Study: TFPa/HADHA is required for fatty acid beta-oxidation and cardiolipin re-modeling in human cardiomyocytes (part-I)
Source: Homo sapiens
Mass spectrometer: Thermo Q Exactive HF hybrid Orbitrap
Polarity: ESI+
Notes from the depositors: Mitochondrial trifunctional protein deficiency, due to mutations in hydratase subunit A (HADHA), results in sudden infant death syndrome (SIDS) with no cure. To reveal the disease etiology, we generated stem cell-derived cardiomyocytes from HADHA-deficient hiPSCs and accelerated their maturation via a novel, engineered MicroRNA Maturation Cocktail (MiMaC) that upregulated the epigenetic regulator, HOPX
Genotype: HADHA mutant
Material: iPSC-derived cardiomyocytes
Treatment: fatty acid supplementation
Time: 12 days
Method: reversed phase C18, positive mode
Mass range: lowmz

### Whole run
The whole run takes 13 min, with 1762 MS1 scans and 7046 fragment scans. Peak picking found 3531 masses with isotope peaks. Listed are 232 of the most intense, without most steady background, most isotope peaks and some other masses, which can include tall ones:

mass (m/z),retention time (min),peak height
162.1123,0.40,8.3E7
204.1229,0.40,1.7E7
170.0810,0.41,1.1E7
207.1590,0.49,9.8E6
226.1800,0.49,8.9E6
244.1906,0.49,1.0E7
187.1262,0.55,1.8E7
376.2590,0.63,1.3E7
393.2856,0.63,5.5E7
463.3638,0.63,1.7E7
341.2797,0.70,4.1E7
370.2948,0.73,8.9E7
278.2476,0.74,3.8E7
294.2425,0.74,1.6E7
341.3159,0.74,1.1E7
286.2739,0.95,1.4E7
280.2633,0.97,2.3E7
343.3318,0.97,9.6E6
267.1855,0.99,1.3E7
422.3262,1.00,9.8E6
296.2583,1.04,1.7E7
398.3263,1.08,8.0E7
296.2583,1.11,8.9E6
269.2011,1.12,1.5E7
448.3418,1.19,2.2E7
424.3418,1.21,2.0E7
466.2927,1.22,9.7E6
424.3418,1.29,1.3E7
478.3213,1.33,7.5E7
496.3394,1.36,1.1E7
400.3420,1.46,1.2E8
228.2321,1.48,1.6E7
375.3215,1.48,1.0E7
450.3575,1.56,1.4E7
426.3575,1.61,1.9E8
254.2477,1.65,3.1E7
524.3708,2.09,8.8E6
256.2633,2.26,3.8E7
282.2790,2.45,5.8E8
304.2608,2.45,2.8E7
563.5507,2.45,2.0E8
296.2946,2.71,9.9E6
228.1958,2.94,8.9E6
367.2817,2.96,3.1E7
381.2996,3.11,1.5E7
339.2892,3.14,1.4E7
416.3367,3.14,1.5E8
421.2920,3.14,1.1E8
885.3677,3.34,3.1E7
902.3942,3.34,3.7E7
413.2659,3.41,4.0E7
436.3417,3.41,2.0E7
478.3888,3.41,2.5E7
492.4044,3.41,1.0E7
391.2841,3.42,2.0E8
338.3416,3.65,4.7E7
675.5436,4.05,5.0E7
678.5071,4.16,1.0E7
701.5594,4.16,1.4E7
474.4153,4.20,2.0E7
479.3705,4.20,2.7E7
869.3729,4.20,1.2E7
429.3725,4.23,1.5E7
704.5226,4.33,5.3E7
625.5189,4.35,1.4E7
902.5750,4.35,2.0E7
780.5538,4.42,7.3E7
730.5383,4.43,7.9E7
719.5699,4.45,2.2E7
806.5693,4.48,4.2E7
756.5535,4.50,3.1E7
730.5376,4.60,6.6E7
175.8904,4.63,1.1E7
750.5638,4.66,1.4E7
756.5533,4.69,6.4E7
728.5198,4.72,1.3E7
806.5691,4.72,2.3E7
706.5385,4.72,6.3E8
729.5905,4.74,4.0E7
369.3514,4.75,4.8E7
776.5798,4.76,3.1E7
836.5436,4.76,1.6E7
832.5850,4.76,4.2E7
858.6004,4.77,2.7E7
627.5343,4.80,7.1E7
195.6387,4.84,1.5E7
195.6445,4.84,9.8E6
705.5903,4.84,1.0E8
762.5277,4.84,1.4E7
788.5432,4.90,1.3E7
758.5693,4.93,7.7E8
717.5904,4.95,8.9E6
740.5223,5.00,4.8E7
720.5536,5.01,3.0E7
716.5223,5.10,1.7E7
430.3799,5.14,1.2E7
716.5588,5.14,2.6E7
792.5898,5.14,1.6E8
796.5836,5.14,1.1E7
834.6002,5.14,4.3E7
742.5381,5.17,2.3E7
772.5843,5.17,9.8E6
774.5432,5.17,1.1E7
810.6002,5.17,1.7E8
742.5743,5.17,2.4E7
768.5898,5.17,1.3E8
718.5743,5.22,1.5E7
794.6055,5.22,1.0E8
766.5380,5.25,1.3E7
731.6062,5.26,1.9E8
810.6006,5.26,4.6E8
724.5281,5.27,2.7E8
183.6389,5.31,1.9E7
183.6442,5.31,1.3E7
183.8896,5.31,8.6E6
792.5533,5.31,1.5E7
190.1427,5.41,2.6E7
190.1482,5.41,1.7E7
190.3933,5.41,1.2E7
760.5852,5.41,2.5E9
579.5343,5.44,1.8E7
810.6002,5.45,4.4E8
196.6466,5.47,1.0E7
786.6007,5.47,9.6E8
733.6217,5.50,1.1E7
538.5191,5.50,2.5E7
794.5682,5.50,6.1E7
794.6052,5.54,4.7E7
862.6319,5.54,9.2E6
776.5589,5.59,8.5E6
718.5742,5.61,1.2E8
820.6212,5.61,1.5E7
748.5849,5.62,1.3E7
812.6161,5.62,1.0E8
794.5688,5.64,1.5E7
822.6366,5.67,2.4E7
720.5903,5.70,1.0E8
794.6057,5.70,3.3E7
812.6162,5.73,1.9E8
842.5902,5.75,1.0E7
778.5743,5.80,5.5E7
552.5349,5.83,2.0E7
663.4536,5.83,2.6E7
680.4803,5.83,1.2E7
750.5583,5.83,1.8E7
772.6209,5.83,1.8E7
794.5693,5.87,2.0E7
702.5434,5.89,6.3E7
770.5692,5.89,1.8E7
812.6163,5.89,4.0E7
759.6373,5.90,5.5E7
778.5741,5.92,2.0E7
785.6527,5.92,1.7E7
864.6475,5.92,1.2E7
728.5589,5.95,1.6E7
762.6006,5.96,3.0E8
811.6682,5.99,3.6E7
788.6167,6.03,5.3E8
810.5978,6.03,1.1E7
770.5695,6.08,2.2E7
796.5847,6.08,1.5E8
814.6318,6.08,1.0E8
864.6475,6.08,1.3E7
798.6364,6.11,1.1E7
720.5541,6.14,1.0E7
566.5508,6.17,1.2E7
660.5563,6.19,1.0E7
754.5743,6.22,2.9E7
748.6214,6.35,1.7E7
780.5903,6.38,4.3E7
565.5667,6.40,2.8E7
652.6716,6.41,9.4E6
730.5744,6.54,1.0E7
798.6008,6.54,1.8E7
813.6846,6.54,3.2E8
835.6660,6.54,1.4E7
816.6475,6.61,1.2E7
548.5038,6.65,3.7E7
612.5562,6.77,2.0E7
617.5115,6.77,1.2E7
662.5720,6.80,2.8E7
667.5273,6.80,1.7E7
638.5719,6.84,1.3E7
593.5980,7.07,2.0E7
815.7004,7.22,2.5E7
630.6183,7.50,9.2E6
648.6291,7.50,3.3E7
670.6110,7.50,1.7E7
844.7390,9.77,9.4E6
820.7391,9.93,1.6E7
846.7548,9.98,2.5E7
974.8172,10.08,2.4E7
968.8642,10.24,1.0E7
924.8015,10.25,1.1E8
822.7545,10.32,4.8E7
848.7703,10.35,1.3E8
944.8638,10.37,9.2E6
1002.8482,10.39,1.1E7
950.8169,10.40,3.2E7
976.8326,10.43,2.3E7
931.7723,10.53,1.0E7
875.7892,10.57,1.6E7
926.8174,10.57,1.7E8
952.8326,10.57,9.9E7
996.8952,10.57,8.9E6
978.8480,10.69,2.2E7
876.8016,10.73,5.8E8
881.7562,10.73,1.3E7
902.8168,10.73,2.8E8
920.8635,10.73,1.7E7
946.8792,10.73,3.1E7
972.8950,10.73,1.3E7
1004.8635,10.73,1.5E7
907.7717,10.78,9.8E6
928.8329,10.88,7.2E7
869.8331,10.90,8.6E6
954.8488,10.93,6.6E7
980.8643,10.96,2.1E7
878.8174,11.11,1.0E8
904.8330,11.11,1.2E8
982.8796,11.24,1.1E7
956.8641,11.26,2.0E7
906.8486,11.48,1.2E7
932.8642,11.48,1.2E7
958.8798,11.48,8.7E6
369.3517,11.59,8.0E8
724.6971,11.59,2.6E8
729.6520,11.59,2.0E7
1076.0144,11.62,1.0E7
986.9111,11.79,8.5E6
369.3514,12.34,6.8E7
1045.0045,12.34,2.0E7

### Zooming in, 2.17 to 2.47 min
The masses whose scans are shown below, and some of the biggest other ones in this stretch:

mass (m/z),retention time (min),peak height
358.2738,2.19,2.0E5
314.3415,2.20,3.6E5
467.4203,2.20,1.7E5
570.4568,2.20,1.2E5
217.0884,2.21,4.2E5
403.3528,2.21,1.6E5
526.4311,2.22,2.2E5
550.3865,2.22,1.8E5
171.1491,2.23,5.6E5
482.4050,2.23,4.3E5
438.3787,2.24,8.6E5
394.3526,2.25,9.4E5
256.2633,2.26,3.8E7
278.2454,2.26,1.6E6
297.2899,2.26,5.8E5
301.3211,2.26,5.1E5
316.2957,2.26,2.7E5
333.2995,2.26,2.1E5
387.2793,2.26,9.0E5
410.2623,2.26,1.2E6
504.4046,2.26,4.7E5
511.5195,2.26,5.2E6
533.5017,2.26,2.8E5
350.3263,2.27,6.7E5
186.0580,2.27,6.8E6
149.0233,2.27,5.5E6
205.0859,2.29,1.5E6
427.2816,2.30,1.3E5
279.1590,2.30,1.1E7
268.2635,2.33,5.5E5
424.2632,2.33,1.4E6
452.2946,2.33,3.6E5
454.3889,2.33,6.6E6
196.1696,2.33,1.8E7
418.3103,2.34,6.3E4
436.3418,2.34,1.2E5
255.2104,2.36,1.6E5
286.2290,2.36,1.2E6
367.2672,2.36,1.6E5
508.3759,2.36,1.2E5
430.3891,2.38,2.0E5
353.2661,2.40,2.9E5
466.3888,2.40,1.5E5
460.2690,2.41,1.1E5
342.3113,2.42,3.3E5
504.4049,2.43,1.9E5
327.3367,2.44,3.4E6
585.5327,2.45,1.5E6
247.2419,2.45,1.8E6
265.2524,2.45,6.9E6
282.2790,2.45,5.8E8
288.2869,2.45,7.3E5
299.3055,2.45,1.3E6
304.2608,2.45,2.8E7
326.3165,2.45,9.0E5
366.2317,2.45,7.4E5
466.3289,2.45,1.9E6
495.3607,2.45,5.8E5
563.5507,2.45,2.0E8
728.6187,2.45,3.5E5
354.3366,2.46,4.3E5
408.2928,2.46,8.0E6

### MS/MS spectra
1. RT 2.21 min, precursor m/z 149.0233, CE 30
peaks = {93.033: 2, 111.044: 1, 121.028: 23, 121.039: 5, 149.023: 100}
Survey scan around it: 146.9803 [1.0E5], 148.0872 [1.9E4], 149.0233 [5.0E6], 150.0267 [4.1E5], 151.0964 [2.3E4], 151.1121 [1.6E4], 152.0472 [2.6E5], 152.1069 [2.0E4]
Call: Composition C8H5O3+; not identified further. Confidence 1.00.
Assigned peaks: 149.023: C8H5O3+ (precursor); 121.028: C7H5O2+ loss of CO; 93.033: C6H5O+ loss of C2O2

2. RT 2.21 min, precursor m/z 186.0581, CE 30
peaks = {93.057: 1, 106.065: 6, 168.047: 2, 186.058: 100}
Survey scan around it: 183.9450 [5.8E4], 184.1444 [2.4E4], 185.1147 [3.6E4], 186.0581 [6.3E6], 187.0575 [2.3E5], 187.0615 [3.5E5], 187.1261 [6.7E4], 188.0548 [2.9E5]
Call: Tentative composition C8H12NO2S+. This spectrum alone may not be enough to confirm it. Confidence 0.73.
Assigned peaks: 186.058: C8H12NO2S+ (precursor); 168.047: C8H10NOS+ loss of H2O; 106.065: C7H8N+ loss of CH4O2S; 93.057: C6H7N+•

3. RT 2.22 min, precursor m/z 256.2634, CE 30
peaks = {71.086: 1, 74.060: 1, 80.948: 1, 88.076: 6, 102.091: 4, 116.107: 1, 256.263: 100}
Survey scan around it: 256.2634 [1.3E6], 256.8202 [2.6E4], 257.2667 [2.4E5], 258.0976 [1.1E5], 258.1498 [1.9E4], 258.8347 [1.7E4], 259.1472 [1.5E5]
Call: Composition C16H34NO+; not identified further. Confidence 1.00. Likely class: Fatty Acyls. May be an in-source fragment.
Assigned peaks: 256.263: C16H34NO+ (precursor); 116.107: C6H14NO+; 102.091: C5H12NO+; 88.076: C4H10NO+; 74.060: C3H8NO+; 71.086: C5H11+

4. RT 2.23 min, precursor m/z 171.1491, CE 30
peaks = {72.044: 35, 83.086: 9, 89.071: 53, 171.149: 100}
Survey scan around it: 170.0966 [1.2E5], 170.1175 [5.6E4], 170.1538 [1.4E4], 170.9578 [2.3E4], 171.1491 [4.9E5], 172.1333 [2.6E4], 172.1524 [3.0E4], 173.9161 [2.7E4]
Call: Likely formula C9H18N2O ([M+H]+, ion C9H19N2O+). Confidence 0.90.
Candidates for C9H18N2O [M+H]+, with the chance of each: 3-Cyclohexyl-1,1-dimethylurea, CN(C)C(=O)NC1CCCCC1 0.23; something else 0.77
Assigned peaks: 171.149: C9H19N2O+ (precursor); 89.071: C3H9N2O+ loss of C6H10; 83.086: C6H11+ loss of C3H8N2O; 72.044: C3H6NO+ loss of C6H13N

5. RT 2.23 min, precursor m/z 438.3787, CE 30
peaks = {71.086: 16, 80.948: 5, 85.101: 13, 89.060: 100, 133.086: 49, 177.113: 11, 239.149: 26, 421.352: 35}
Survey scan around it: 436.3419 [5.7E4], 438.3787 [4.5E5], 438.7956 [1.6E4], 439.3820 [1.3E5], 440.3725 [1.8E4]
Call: Likely formula C23H48O6 ([M+NH4]+, ion C23H52NO6+). Confidence 0.96.
Assigned peaks: 421.352: C23H49O6+ loss of NH3; 239.149: C10H23O6+; 85.101: C6H13+; 71.086: C5H11+

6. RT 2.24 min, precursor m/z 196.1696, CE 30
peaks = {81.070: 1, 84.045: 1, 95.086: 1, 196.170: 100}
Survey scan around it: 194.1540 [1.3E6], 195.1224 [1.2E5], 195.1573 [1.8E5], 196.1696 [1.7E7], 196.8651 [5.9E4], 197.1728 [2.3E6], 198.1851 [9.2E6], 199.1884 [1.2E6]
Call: Composition C12H22NO+; not identified further. Confidence 1.00.
Assigned peaks: 196.170: C12H22NO+ (precursor); 95.086: C7H11+; 84.045: C4H6NO+; 81.070: C6H9+

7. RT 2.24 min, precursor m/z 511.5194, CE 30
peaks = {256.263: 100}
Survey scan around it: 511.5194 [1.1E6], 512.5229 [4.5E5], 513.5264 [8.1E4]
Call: Appears at about the same time as scan 3, and together they fit one molecule, C16H33NO, as [M+H]+ there and [2M+H]+ here. So this ion is probably C32H67N2O2+.
Assigned peaks: 256.263: C16H34NO+

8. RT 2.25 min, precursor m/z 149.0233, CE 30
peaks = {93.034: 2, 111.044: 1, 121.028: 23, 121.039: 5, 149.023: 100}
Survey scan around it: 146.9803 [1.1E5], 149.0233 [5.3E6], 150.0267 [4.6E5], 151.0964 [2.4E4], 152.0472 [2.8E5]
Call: Composition C8H5O3+; not identified further. Confidence 1.00.
Assigned peaks: 149.023: C8H5O3+ (precursor); 121.028: C7H5O2+ loss of CO; 93.034: C6H5O+ loss of C2O2

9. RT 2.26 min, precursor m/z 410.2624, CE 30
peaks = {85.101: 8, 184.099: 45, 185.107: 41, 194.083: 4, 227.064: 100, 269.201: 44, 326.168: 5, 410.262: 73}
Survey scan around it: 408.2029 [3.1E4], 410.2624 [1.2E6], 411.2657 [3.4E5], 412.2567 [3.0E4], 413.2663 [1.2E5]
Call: Tentative composition C25H36N3S+. Confidence 0.69.
Assigned peaks: 410.262: C25H36N3S+ (precursor); 326.168: C19H24N3S+ loss of C6H12; 269.201: C18H25N2+; 227.064: C13H11N2S+; 185.107: C12H13N2+; 184.099: C12H12N2+•; 85.101: C6H13+

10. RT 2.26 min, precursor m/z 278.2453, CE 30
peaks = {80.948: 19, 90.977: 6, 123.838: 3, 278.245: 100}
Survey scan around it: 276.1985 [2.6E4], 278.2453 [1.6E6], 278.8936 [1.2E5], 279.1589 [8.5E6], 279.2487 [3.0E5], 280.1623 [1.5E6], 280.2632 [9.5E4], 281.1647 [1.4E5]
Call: Appears at about the same time as scan 3, and the two masses fit one molecule, C16H33NO, as [M+H]+ there and [M+Na]+ here. The ion is then C16H33NNaO+.

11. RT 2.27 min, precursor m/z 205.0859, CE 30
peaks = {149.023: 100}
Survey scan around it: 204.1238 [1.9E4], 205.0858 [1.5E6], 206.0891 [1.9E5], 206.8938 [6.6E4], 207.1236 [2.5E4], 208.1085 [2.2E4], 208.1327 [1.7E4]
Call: Composition C12H13O3+; not identified further. Confidence 0.98.
Assigned peaks: 149.023: C8H5O3+ loss of C4H8

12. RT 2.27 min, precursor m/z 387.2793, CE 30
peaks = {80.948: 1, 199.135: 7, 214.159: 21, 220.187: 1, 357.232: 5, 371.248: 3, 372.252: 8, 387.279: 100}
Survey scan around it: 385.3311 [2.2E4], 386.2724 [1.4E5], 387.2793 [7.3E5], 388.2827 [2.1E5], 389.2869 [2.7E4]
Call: [M+H]+ of C27H34N2; best candidate, uncertain: CC1=CC(C)(C)Nc2ccc(C(C)(C)c3ccc4c(c3)C(C)=CC(C)(C)N4)cc21. Confidence 0.52.
Candidates for C27H34N2 [M+H]+, with the chance of each: CC1=CC(C)(C)Nc2ccc(C(C)(C)c3ccc4c(c3)C(C)=CC(C)(C)N4)cc21 0.52; CC(C)(c1ccc2c3c1CCCN3CCC2)c1ccc2c3c1CCCN3CCC2 0.06; CC1=CC(C)(C)Nc2cc(C(C)(C)c3ccc4c(c3)NC(C)(C)C=C4C)ccc21 0.04; something else 0.38
Assigned peaks: 387.279: C27H35N2+ (precursor); 371.248: C26H31N2+ loss of CH4; 357.232: C25H29N2+ loss of C2H6; 214.159: C15H20N+; 199.135: C14H17N+•

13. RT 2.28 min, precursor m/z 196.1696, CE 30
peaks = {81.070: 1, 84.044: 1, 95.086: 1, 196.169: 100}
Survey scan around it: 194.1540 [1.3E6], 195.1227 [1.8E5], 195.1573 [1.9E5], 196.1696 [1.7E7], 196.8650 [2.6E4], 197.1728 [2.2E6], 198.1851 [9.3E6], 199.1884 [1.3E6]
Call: Composition C12H22NO+; not identified further. Confidence 1.00.
Assigned peaks: 196.169: C12H22NO+ (precursor); 95.086: C7H11+; 84.044: C4H6NO+; 81.070: C6H9+

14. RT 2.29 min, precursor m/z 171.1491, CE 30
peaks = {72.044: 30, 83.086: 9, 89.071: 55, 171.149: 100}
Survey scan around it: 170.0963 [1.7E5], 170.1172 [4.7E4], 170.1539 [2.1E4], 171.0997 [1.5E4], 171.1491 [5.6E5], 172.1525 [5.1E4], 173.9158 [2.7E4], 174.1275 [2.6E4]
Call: Likely formula C9H18N2O ([M+H]+, ion C9H19N2O+). Confidence 0.90.
Candidates for C9H18N2O [M+H]+, with the chance of each: 3-Cyclohexyl-1,1-dimethylurea, CN(C)C(=O)NC1CCCCC1 0.23; something else 0.77
Assigned peaks: 171.149: C9H19N2O+ (precursor); 89.071: C3H9N2O+ loss of C6H10; 83.086: C6H11+ loss of C3H8N2O; 72.044: C3H6NO+ loss of C6H13N

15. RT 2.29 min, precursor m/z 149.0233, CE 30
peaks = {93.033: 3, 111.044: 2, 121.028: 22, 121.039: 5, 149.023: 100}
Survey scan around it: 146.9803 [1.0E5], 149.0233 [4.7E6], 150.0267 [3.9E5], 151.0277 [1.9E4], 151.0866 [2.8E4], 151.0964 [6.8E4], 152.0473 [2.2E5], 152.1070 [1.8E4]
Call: Composition C8H5O3+; not identified further. Confidence 1.00.
Assigned peaks: 149.023: C8H5O3+ (precursor); 121.028: C7H5O2+ loss of CO; 93.033: C6H5O+ loss of C2O2

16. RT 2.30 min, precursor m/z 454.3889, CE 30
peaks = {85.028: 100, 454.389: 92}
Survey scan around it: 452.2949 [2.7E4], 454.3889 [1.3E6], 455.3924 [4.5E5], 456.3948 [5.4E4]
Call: Level 3: CAR 20:1 | C27H51NO4 | [M+H]+.
Assigned peaks: 454.389: C27H52NO4+ (precursor); 85.028: C4H5O2+

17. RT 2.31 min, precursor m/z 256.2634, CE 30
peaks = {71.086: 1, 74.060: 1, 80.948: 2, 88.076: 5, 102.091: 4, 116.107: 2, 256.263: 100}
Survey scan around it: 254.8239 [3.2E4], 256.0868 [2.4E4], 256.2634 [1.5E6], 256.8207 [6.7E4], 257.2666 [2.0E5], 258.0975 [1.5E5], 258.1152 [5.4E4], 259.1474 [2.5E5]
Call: Composition C16H34NO+; not identified further. May be an in-source fragment. Confidence 1.00.
Assigned peaks: 256.263: C16H34NO+ (precursor); 116.107: C6H14NO+; 102.091: C5H12NO+; 88.076: C4H10NO+; 74.060: C3H8NO+; 71.086: C5H11+

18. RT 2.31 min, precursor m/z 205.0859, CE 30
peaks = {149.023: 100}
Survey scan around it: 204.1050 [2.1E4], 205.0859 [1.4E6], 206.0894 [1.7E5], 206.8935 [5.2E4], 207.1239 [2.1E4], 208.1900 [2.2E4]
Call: Composition C12H13O3+; not identified further. Confidence 0.99.
Assigned peaks: 149.023: C8H5O3+ loss of C4H8

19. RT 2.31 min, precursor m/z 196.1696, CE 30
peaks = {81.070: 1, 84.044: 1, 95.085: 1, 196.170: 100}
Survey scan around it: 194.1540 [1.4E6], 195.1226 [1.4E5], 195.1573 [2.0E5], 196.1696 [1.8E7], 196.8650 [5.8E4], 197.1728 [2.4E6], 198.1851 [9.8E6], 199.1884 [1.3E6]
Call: Composition C12H22NO+; not identified further. Confidence 1.00.
Assigned peaks: 196.170: C12H22NO+ (precursor); 95.085: C7H11+; 84.044: C4H6NO+; 81.070: C6H9+

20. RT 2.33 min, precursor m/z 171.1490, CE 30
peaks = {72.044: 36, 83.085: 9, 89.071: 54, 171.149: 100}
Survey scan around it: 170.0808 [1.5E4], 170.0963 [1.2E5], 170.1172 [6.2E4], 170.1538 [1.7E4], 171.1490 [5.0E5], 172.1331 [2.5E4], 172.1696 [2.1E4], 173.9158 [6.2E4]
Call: Likely formula C9H18N2O ([M+H]+, ion C9H19N2O+). Confidence 0.89.
Candidates for C9H18N2O [M+H]+, with the chance of each: 3-Cyclohexyl-1,1-dimethylurea, CN(C)C(=O)NC1CCCCC1 0.23; something else 0.77
Assigned peaks: 171.149: C9H19N2O+ (precursor); 89.071: C3H9N2O+ loss of C6H10; 83.085: C6H11+ loss of C3H8N2O; 72.044: C3H6NO+ loss of C6H13N

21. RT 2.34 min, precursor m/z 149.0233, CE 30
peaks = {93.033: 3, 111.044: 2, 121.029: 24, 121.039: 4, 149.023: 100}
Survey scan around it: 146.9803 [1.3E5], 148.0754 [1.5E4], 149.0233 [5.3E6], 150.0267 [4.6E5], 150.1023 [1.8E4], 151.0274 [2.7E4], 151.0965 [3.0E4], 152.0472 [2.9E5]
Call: Composition C8H5O3+; not identified further. Confidence 1.00.
Assigned peaks: 149.023: C8H5O3+ (precursor); 121.029: C7H5O2+ loss of CO; 93.033: C6H5O+ loss of C2O2

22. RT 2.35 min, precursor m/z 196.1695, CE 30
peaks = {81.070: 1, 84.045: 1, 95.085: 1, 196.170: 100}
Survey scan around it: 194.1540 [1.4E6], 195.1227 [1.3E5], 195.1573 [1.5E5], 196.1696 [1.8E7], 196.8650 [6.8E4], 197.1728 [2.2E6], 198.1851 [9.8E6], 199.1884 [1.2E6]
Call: Composition C12H22NO+; not identified further. Confidence 1.00.
Assigned peaks: 196.170: C12H22NO+ (precursor); 95.085: C7H11+; 84.045: C4H6NO+; 81.070: C6H9+

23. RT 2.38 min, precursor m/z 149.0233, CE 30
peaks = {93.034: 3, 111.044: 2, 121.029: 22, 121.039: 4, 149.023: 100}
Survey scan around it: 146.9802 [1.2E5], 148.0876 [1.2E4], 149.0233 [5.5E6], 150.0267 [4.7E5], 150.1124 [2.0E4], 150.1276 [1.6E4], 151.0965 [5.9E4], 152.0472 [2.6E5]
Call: Composition C8H5O3+; not identified further. Confidence 1.00.
Assigned peaks: 149.023: C8H5O3+ (precursor); 121.029: C7H5O2+ loss of CO; 93.034: C6H5O+ loss of C2O2

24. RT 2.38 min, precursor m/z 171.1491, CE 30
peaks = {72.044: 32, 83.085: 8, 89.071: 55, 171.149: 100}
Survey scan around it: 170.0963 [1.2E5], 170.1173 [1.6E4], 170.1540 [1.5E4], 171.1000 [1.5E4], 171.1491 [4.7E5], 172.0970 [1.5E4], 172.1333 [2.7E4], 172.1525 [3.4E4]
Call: Likely formula C9H18N2O ([M+H]+, ion C9H19N2O+). Confidence 0.90.
Candidates for C9H18N2O [M+H]+, with the chance of each: 3-Cyclohexyl-1,1-dimethylurea, CN(C)C(=O)NC1CCCCC1 0.23; something else 0.77
Assigned peaks: 171.149: C9H19N2O+ (precursor); 89.071: C3H9N2O+ loss of C6H10; 83.085: C6H11+ loss of C3H8N2O; 72.044: C3H6NO+ loss of C6H13N

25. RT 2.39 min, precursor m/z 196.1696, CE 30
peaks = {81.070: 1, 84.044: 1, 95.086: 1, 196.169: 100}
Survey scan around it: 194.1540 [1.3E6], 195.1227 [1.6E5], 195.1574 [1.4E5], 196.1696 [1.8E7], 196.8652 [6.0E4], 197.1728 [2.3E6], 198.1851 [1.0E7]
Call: Composition C12H22NO+; not identified further. Confidence 1.00.
Assigned peaks: 196.169: C12H22NO+ (precursor); 95.086: C7H11+; 84.044: C4H6NO+; 81.070: C6H9+

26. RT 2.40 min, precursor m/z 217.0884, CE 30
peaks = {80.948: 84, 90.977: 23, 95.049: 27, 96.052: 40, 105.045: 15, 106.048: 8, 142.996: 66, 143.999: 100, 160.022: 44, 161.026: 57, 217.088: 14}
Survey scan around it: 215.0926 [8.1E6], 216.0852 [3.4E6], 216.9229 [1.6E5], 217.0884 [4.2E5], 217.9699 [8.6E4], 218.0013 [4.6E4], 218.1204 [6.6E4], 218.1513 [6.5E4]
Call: Mass differences fit C4H8 to 161.026. Small ions: 95.049 C6H7O+.

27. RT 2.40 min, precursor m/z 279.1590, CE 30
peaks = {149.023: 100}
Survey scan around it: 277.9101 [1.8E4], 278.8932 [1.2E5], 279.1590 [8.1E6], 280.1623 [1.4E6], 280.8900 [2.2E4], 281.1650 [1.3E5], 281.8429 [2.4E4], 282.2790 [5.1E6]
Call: Likely formula C16H22O4 ([M+H]+, ion C16H23O4+). Confidence 0.72. Likely class: Benzene and substituted derivatives.
Candidates for C16H22O4 [M+H]+, with the chance of each: Dibutyl phthalate, CCCCOC(=O)c1ccccc1C(=O)OCCCC 0.44; Diisobutyl phthalate, CC(C)COC(=O)c1ccccc1C(=O)OCC(C)C 0.05; Octyl hydrogen phthalate, CCCCCCCCOC(=O)c1ccccc1C(=O)O 0.04; Butyl isobutyl phthalate, CCCCOC(=O)c1ccccc1C(=O)OCC(C)C 0.03; something else 0.44
Assigned peaks: 149.023: C8H5O3+

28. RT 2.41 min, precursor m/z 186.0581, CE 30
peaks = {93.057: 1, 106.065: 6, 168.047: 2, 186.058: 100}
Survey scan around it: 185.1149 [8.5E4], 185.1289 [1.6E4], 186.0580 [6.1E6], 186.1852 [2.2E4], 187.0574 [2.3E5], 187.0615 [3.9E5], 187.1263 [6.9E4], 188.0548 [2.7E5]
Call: Tentative composition C8H12NO2S+. This spectrum alone may not be enough to confirm it. Confidence 0.72.
Assigned peaks: 186.058: C8H12NO2S+ (precursor); 168.047: C8H10NOS+ loss of H2O; 106.065: C7H8N+ loss of CH4O2S; 93.057: C6H7N+•

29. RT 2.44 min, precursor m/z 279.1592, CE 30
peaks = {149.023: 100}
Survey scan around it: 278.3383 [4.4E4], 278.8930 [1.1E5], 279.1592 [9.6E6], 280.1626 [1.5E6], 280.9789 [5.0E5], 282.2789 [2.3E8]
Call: Likely formula C16H22O4 ([M+H]+, ion C16H23O4+). Confidence 0.72. Likely class: Benzene and substituted derivatives.
Candidates for C16H22O4 [M+H]+, with the chance of each: Dibutyl phthalate, CCCCOC(=O)c1ccccc1C(=O)OCCCC 0.44; Diisobutyl phthalate, CC(C)COC(=O)c1ccccc1C(=O)OCC(C)C 0.10; Octyl hydrogen phthalate, CCCCCCCCOC(=O)c1ccccc1C(=O)O 0.07; something else 0.39
Assigned peaks: 149.023: C8H5O3+

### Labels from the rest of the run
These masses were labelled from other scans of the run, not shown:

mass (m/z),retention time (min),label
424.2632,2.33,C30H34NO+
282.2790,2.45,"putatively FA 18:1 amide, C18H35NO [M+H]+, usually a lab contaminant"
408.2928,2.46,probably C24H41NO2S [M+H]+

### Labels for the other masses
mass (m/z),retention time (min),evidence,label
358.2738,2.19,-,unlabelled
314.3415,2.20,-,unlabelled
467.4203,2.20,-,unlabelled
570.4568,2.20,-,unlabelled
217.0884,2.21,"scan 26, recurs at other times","unlabelled (perhaps background, or a peak's tail)"
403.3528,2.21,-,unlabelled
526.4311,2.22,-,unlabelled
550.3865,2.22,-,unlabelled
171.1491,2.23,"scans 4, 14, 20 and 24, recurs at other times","probably C9H18N2O [M+H]+ (perhaps background, or a peak's tail)"
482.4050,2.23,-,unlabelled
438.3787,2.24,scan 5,probably C23H48O6 [M+NH4]+
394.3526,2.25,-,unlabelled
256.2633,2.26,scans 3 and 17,"C16H34NO+, which with 278.2454, 511.5195 and 533.5017 fits [M+H]+ of C16H33NO"
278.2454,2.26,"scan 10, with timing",probably [M+Na]+ of the molecule that gives 256.2633 (C16H33NO)
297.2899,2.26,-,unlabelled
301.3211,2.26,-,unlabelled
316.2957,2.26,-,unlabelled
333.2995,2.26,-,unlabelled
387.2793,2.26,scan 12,"tentatively CC1=CC(C)(C)Nc2ccc(C(C)(C)c3ccc4c(c3)C(C)=CC(C)(C)N4)cc21, C27H34N2 [M+H]+, usually a lab contaminant"
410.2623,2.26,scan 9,tentatively C25H36N3S+
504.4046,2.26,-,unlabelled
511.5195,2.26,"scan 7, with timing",probably [2M+H]+ of the molecule that gives 256.2633 (C16H33NO)
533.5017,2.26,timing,probably [2M+Na]+ of the molecule that gives 256.2633 (C16H33NO)
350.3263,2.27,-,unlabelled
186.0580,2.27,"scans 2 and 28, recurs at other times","tentatively C8H12NO2S+ (perhaps background, or a peak's tail)"
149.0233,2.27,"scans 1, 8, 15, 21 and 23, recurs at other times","C8H5O3+ (perhaps background, or a peak's tail)"
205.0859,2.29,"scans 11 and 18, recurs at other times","C12H13O3+ (perhaps background, or a peak's tail)"
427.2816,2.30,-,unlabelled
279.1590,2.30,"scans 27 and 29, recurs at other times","probably C16H22O4 [M+H]+ (perhaps background, or a peak's tail)"
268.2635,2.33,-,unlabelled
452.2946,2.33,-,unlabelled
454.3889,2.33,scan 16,"CAR 20:1, C27H51NO4 [M+H]+"
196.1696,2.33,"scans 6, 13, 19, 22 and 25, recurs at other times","C12H22NO+ (perhaps background, or a peak's tail)"
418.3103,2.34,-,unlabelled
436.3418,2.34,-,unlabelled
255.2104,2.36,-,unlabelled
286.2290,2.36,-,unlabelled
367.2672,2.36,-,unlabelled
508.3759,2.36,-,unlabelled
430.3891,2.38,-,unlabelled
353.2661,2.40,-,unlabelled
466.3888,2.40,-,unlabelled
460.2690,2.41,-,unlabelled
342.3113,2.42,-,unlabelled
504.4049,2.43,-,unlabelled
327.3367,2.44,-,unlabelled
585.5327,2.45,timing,"probably [2M+Na]+ of the molecule that gives 282.2790 (putatively FA 18:1 amide), usually a lab contaminant"
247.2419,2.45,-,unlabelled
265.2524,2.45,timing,"probably [M+H-NH3]+ of the molecule that gives 282.2790 (putatively FA 18:1 amide), usually a lab contaminant"
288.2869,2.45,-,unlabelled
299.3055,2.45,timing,"probably [M+NH4]+ of the molecule that gives 282.2790 (putatively FA 18:1 amide), usually a lab contaminant"
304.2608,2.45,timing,"probably [M+Na]+ of the molecule that gives 282.2790 (putatively FA 18:1 amide), usually a lab contaminant"
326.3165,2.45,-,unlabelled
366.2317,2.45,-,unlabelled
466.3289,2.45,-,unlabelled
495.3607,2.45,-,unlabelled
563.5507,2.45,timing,"probably [2M+H]+ of the molecule that gives 282.2790 (putatively FA 18:1 amide), usually a lab contaminant"
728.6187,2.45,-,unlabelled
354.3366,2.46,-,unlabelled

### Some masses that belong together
- At 2.26 min, 4 masses probably come from one molecule, C16H33NO: 256.2633 [M+H]+, 278.2454 [M+Na]+, 511.5195 [2M+H]+ and 533.5017 [2M+Na]+.
- At 2.45 min, 6 masses probably come from one molecule, putatively FA 18:1 amide (C18H35NO), usually a lab contaminant: 282.2790 [M+H]+, 304.2608 [M+Na]+, 299.3055 [M+NH4]+, 563.5507 [2M+H]+, 585.5327 [2M+Na]+ and 265.2524 [M+H-NH3]+.